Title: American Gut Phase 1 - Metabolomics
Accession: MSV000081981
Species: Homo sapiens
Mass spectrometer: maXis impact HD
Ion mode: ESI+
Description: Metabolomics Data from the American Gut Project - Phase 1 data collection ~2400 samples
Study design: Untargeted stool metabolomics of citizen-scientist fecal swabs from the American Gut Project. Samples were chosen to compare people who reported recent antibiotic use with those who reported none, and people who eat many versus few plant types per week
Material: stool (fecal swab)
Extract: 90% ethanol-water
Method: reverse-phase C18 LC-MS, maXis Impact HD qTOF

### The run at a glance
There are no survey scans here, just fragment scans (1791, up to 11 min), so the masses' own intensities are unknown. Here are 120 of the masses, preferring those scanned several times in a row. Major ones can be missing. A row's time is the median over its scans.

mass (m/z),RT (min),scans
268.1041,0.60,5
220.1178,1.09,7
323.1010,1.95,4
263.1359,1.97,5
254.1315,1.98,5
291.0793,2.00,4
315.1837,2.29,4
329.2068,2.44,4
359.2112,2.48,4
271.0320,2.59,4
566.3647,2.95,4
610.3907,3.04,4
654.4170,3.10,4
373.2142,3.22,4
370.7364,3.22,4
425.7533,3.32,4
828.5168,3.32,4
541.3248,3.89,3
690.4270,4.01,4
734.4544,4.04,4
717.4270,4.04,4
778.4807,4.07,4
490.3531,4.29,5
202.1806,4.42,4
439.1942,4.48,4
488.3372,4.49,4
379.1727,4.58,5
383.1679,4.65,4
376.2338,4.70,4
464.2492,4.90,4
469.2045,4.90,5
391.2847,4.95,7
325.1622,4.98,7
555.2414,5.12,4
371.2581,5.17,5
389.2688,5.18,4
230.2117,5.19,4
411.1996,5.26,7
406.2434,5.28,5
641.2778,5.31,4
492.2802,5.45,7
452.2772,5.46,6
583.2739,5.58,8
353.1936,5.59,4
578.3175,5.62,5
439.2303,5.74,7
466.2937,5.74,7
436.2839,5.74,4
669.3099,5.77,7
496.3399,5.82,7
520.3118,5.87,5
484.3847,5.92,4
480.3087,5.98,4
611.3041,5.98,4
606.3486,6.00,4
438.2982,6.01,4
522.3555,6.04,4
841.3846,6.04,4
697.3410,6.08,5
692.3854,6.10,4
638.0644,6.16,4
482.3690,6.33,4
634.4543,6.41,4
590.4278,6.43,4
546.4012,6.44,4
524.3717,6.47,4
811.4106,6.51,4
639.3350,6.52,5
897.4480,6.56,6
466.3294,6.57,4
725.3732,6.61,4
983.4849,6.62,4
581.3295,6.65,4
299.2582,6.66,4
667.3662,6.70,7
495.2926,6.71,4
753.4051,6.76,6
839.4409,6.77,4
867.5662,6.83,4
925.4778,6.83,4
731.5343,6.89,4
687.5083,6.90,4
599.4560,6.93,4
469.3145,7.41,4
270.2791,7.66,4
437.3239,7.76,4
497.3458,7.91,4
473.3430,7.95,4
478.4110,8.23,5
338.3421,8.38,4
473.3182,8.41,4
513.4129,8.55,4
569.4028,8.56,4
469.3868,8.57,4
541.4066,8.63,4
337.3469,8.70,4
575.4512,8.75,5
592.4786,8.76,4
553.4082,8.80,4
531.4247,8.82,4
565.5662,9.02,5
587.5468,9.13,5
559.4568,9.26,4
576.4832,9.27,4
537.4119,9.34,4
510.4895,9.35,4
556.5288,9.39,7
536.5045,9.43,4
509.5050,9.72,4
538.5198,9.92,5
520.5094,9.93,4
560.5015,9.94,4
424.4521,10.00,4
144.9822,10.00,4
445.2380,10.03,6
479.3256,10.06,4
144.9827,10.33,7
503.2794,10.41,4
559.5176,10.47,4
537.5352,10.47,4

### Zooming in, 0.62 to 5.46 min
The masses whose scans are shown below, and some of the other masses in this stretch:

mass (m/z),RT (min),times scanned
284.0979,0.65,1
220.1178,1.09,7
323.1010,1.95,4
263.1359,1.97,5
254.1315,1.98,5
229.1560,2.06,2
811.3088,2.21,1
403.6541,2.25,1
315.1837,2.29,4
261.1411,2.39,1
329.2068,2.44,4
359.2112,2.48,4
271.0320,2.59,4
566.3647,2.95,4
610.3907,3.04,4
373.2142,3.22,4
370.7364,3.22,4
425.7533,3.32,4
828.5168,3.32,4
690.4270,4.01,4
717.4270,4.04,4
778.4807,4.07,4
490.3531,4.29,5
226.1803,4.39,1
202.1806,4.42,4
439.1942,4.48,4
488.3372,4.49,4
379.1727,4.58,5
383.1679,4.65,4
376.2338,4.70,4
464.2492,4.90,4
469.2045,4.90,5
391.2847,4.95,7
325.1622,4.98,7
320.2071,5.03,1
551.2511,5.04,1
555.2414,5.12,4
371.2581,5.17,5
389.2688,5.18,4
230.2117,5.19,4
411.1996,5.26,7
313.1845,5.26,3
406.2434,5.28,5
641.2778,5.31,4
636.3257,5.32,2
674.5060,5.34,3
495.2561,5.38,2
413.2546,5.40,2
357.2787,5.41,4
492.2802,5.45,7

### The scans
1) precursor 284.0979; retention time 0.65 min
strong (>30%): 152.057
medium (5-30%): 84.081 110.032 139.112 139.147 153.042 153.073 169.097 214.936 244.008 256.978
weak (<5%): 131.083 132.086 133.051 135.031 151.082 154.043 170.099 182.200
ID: Ion C10H14N5O5+, likely [M+H]+ of C10H13N5O5; structure open. (p = 0.94). Likely class: Purine nucleosides.
Structure candidates for C10H13N5O5 [M+H]+, most likely first:
  Guanosine, Nc1nc2c(ncn2C2OC(CO)C(O)C2O)c(=O)[nH]1, p=41%
  other, p=59%
Fragment ions:
  169.097 C8H13N2O2+ (loss of C2HN3O3)
  153.042 C7H7NO3+•
  152.057 C5H6N5O+ (loss of C5H8O4)
  84.081 C5H10N+

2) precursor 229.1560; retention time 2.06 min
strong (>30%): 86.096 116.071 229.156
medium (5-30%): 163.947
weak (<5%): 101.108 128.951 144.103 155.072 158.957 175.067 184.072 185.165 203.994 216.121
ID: Ion C11H21N2O3+, likely [M+H]+ of C11H20N2O3; structure open. (p = 0.97). Likely class: Carboxylic acids and derivatives.
Structure candidates for C11H20N2O3 [M+H]+, most likely first:
  H-Ile-Pro-OH, CCC(C)C(N)C(=O)N1CCCC1C(=O)O, p=18%
  Leucylproline, CC(C)CC(N)C(=O)N1CCCC1C(=O)O, p=14%
  other, p=68%
Fragment ions:
  229.156 C11H21N2O3+ precursor
  116.071 C5H10NO2+ (loss of C6H11NO)
  86.096 C5H12N+ (loss of C6H9NO3)

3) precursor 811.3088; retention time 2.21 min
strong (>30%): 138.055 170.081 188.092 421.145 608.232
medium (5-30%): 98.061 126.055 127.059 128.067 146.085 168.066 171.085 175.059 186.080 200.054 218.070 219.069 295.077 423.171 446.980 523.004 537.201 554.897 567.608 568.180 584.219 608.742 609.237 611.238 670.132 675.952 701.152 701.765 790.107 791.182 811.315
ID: Fragments with one fitting formula: 138.055 C7H8NO2+, 126.055 C6H8NO2+, 98.061 C5H8NO+.

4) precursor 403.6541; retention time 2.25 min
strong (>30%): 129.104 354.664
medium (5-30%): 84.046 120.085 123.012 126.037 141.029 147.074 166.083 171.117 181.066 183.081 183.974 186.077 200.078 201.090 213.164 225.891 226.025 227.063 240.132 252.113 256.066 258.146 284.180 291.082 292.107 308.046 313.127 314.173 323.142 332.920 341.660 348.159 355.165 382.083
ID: Fragments with one fitting formula: 171.117 C13H15+, 141.029 C5H5N2O3+.

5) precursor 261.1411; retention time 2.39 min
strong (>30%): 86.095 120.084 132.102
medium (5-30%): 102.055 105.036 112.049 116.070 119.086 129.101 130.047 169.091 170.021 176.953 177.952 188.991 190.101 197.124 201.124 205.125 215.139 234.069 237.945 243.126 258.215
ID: Fragments with one fitting formula: 119.086 C9H11+.

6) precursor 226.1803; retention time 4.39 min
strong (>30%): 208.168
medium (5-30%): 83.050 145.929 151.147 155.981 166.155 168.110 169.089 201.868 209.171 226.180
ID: Ion formula C13H24NO2+; adduct and structure open. (p = 0.93).
Structure candidates for C13H23NO2 [M+H]+, most likely first:
  CC(C)C(O)(O)C12CCCN1CCC21CC1, p=15%
  other, p=85%
Fragment ions:
  226.180 C13H24NO2+ precursor
  208.168 C13H22NO+ (loss of H2O)
  151.147 C11H19+ (loss of C2H5NO2)

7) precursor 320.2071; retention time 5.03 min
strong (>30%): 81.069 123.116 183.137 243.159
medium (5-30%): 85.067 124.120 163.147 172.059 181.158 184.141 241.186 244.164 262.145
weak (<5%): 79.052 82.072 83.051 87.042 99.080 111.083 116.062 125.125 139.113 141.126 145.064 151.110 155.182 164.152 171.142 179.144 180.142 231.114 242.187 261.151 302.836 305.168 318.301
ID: Ion C15H30NO6+, likely [M+NH4]+ of C15H26O6; structure open. (p = 0.96).
Fragment ions:
  243.159 C13H23O4+ (loss of C2H7NO2)
  183.137 C11H19O2+ (loss of C4H11NO4)
  181.158 C12H21O+ (loss of C3H9NO5)
  163.147 C12H19+
  123.116 C9H15+ (loss of C6H15NO6)
  81.069 C6H9+

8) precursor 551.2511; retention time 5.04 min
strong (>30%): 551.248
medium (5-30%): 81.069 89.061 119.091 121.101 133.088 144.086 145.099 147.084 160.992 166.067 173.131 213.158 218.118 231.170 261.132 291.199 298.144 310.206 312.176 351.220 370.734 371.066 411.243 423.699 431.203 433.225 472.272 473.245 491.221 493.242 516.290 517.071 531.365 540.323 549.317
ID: Fragments with one fitting formula: 121.101 C9H13+, 81.069 C6H9+.

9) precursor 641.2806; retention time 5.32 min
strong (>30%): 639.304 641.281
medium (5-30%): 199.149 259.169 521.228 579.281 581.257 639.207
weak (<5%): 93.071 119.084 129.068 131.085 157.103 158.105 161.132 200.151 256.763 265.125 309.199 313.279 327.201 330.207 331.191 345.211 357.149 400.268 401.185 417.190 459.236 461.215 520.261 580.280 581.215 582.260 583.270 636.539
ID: Ion formula probably C29H46NaO14+. This scan alone may not settle the call.

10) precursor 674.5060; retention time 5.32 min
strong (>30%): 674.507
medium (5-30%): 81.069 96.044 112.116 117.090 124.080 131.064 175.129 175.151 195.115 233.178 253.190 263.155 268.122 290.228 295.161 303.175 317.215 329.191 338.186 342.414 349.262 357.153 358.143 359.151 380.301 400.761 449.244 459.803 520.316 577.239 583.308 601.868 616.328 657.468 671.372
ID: Ion formula probably C33H72NO12+. This scan alone may not settle the call.

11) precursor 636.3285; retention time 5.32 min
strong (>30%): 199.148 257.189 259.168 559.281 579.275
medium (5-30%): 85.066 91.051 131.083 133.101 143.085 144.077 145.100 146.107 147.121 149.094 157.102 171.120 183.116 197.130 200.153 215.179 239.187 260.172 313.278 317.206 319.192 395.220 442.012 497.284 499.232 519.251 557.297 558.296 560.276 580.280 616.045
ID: Ion formula probably C35H46N3O8+. (p = 0.58).
Structure candidates for C35H45N3O8 [M+H]+, most likely first:
  COC1C=CC=C(C)C(=O)NC2=CC(=O)C(NCc3ccccc3)=C(CC(C)CC(OC)C(O)C(C)C=C(C)C1OC(N)=O)C2=O, p=21%
  other, p=79%
Fragment ions:
  560.276 C32H38N3O6+ (loss of C3H8O2)
  559.281 C33H39N2O6+ (loss of C2H7NO2)
  558.296 C33H40N3O5+ (loss of C2H6O3)
  499.232 C28H35O8+ (loss of C7H11N3)
  497.284 C25H41N2O8+ (loss of C10H5N)
  395.220 C25H31O4+
  319.192 C22H25NO+•
  317.206 C15H29N2O5+
  313.278 C22H35N+•
  259.168 C17H23O2+
  257.189 C18H25O+
  215.179 C16H23+
  199.148 C15H19+
  183.116 C14H15+
  144.077 C5H10N3O2+
  143.085 C11H11+

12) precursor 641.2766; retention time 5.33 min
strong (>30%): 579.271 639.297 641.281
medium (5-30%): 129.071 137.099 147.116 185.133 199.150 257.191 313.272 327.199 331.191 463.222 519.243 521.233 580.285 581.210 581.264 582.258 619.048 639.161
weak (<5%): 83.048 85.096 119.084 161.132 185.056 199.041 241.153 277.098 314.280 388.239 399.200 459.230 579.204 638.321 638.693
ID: Ion formula probably C29H46NaO14+. This scan alone may not settle the call.

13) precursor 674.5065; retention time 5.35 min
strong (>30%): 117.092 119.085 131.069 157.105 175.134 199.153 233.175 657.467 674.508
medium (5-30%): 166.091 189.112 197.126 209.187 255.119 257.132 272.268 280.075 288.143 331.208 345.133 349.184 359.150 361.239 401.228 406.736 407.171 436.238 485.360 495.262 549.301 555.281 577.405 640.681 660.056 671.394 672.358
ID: Ion formula probably C33H72NO12+. This scan alone may not settle the call.

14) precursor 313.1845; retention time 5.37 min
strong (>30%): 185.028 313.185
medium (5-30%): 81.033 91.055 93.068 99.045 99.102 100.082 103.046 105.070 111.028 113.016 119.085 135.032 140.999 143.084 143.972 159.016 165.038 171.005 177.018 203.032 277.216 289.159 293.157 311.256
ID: Fragments with one fitting formula: 119.085 C9H11+, 105.070 C8H9+, 99.045 C5H7O2+.

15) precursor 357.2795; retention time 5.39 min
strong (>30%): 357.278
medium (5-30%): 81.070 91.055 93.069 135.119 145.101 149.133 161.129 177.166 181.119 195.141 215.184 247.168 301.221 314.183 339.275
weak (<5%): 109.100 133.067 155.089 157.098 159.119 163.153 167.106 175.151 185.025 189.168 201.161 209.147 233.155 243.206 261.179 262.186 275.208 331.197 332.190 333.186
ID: Ion formula C24H37O2+; adduct and structure open.

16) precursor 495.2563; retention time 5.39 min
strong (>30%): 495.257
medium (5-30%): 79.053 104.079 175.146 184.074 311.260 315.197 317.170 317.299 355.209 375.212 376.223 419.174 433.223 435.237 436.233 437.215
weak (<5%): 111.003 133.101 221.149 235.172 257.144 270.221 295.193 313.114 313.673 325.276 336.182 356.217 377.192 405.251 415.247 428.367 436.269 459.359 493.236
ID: Fragments with one fitting formula: 79.053 C6H7+.

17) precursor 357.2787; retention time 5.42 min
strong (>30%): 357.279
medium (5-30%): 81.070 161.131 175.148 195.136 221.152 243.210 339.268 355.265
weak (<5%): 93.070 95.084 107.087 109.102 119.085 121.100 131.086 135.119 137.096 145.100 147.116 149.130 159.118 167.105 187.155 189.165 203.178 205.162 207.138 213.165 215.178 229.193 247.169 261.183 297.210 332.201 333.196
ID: Ion formula C24H37O2+; adduct and structure open. (p = 0.99).
Fragment ions:
  357.279 C24H37O2+ precursor
  339.268 C24H35O+ (loss of H2O)
  261.183 C17H25O2+ (loss of C7H12)
  247.169 C16H23O2+ (loss of C8H14)
  243.210 C18H27+ (loss of C6H10O2)
  221.152 C14H21O2+ (loss of C10H16)
  215.178 C16H23+ (loss of C8H14O2)
  207.138 C13H19O2+ (loss of C11H18)
  203.178 C15H23+ (loss of C9H14O2)
  175.148 C13H19+ (loss of C11H18O2)
  167.105 C10H15O2+ (loss of C14H22)
  161.131 C12H17+ (loss of C12H20O2)
  147.116 C11H15+
  145.100 C11H13+
  137.096 C9H13O+
  131.086 C10H11+
  119.085 C9H11+
  109.102 C8H13+
  93.070 C7H9+
  81.070 C6H9+

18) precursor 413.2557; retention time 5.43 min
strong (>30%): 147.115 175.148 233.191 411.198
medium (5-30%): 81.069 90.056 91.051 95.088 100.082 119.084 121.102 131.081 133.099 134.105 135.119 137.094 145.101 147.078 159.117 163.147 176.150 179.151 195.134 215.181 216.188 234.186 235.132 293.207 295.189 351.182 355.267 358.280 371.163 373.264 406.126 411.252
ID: Ion formula probably C22H37O7+. This scan alone may not settle the call.

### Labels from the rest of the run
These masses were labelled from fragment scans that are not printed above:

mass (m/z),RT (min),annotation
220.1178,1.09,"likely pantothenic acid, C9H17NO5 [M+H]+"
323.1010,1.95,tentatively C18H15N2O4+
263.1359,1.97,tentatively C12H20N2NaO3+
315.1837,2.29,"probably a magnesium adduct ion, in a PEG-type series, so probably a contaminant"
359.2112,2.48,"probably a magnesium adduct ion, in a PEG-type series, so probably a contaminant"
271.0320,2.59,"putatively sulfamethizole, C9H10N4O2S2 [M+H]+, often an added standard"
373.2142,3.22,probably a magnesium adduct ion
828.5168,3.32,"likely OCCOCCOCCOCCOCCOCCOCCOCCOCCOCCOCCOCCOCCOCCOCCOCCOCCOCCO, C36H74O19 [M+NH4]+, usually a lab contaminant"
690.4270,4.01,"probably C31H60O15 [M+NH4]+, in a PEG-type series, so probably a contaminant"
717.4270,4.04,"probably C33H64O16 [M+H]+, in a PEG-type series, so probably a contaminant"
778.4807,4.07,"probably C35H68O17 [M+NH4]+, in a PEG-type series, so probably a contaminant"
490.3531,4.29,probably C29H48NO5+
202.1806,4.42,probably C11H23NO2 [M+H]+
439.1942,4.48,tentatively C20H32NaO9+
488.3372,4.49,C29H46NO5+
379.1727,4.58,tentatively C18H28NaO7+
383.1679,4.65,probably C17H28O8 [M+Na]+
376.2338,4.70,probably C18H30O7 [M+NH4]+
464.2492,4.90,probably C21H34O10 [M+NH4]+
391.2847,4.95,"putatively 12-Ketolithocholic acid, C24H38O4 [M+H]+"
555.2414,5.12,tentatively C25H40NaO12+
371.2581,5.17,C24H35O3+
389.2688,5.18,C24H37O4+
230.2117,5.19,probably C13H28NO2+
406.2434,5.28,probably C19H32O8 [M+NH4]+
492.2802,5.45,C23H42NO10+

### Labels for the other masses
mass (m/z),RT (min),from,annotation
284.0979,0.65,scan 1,probably C10H13N5O5 [M+H]+
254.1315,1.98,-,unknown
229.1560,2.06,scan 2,probably C11H20N2O3 [M+H]+
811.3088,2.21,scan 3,unknown
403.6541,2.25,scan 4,unknown
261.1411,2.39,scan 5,unknown
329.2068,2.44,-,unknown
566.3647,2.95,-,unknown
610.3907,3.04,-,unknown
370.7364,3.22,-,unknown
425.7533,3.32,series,"probably an ethoxylated polymer, in a series 44.026 Da apart in neutral mass"
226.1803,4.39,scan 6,C13H24NO2+
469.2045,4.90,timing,probably [M+Na]+ of the molecule that gives 464.2492 (C21H34O10)
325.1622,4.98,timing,probably [M+Na]+ of the molecule that gives 320.2071 (C15H26O6)
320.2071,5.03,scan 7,probably C15H26O6 [M+NH4]+
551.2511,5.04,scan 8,unknown
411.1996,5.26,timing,probably [M+Na]+ of the molecule that gives 406.2434 (C19H32O8)
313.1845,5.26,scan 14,unknown
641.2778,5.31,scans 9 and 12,tentatively C29H46NaO14+
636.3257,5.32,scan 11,tentatively C35H46N3O8+
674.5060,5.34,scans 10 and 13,tentatively C33H72NO12+
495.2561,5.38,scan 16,unknown
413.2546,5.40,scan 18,tentatively C22H37O7+
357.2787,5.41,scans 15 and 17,probably C24H37O2+

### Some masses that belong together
- At 4.90 min, 2 masses probably come from one molecule, C21H34O10: 464.2492 [M+NH4]+ and 469.2045 [M+Na]+.
- At 5.03 min, 2 masses probably come from one molecule, C15H26O6: 320.2071 [M+NH4]+ and 325.1622 [M+Na]+.
- At 5.28 min, 2 masses probably come from one molecule, C19H32O8: 406.2434 [M+NH4]+ and 411.1996 [M+Na]+.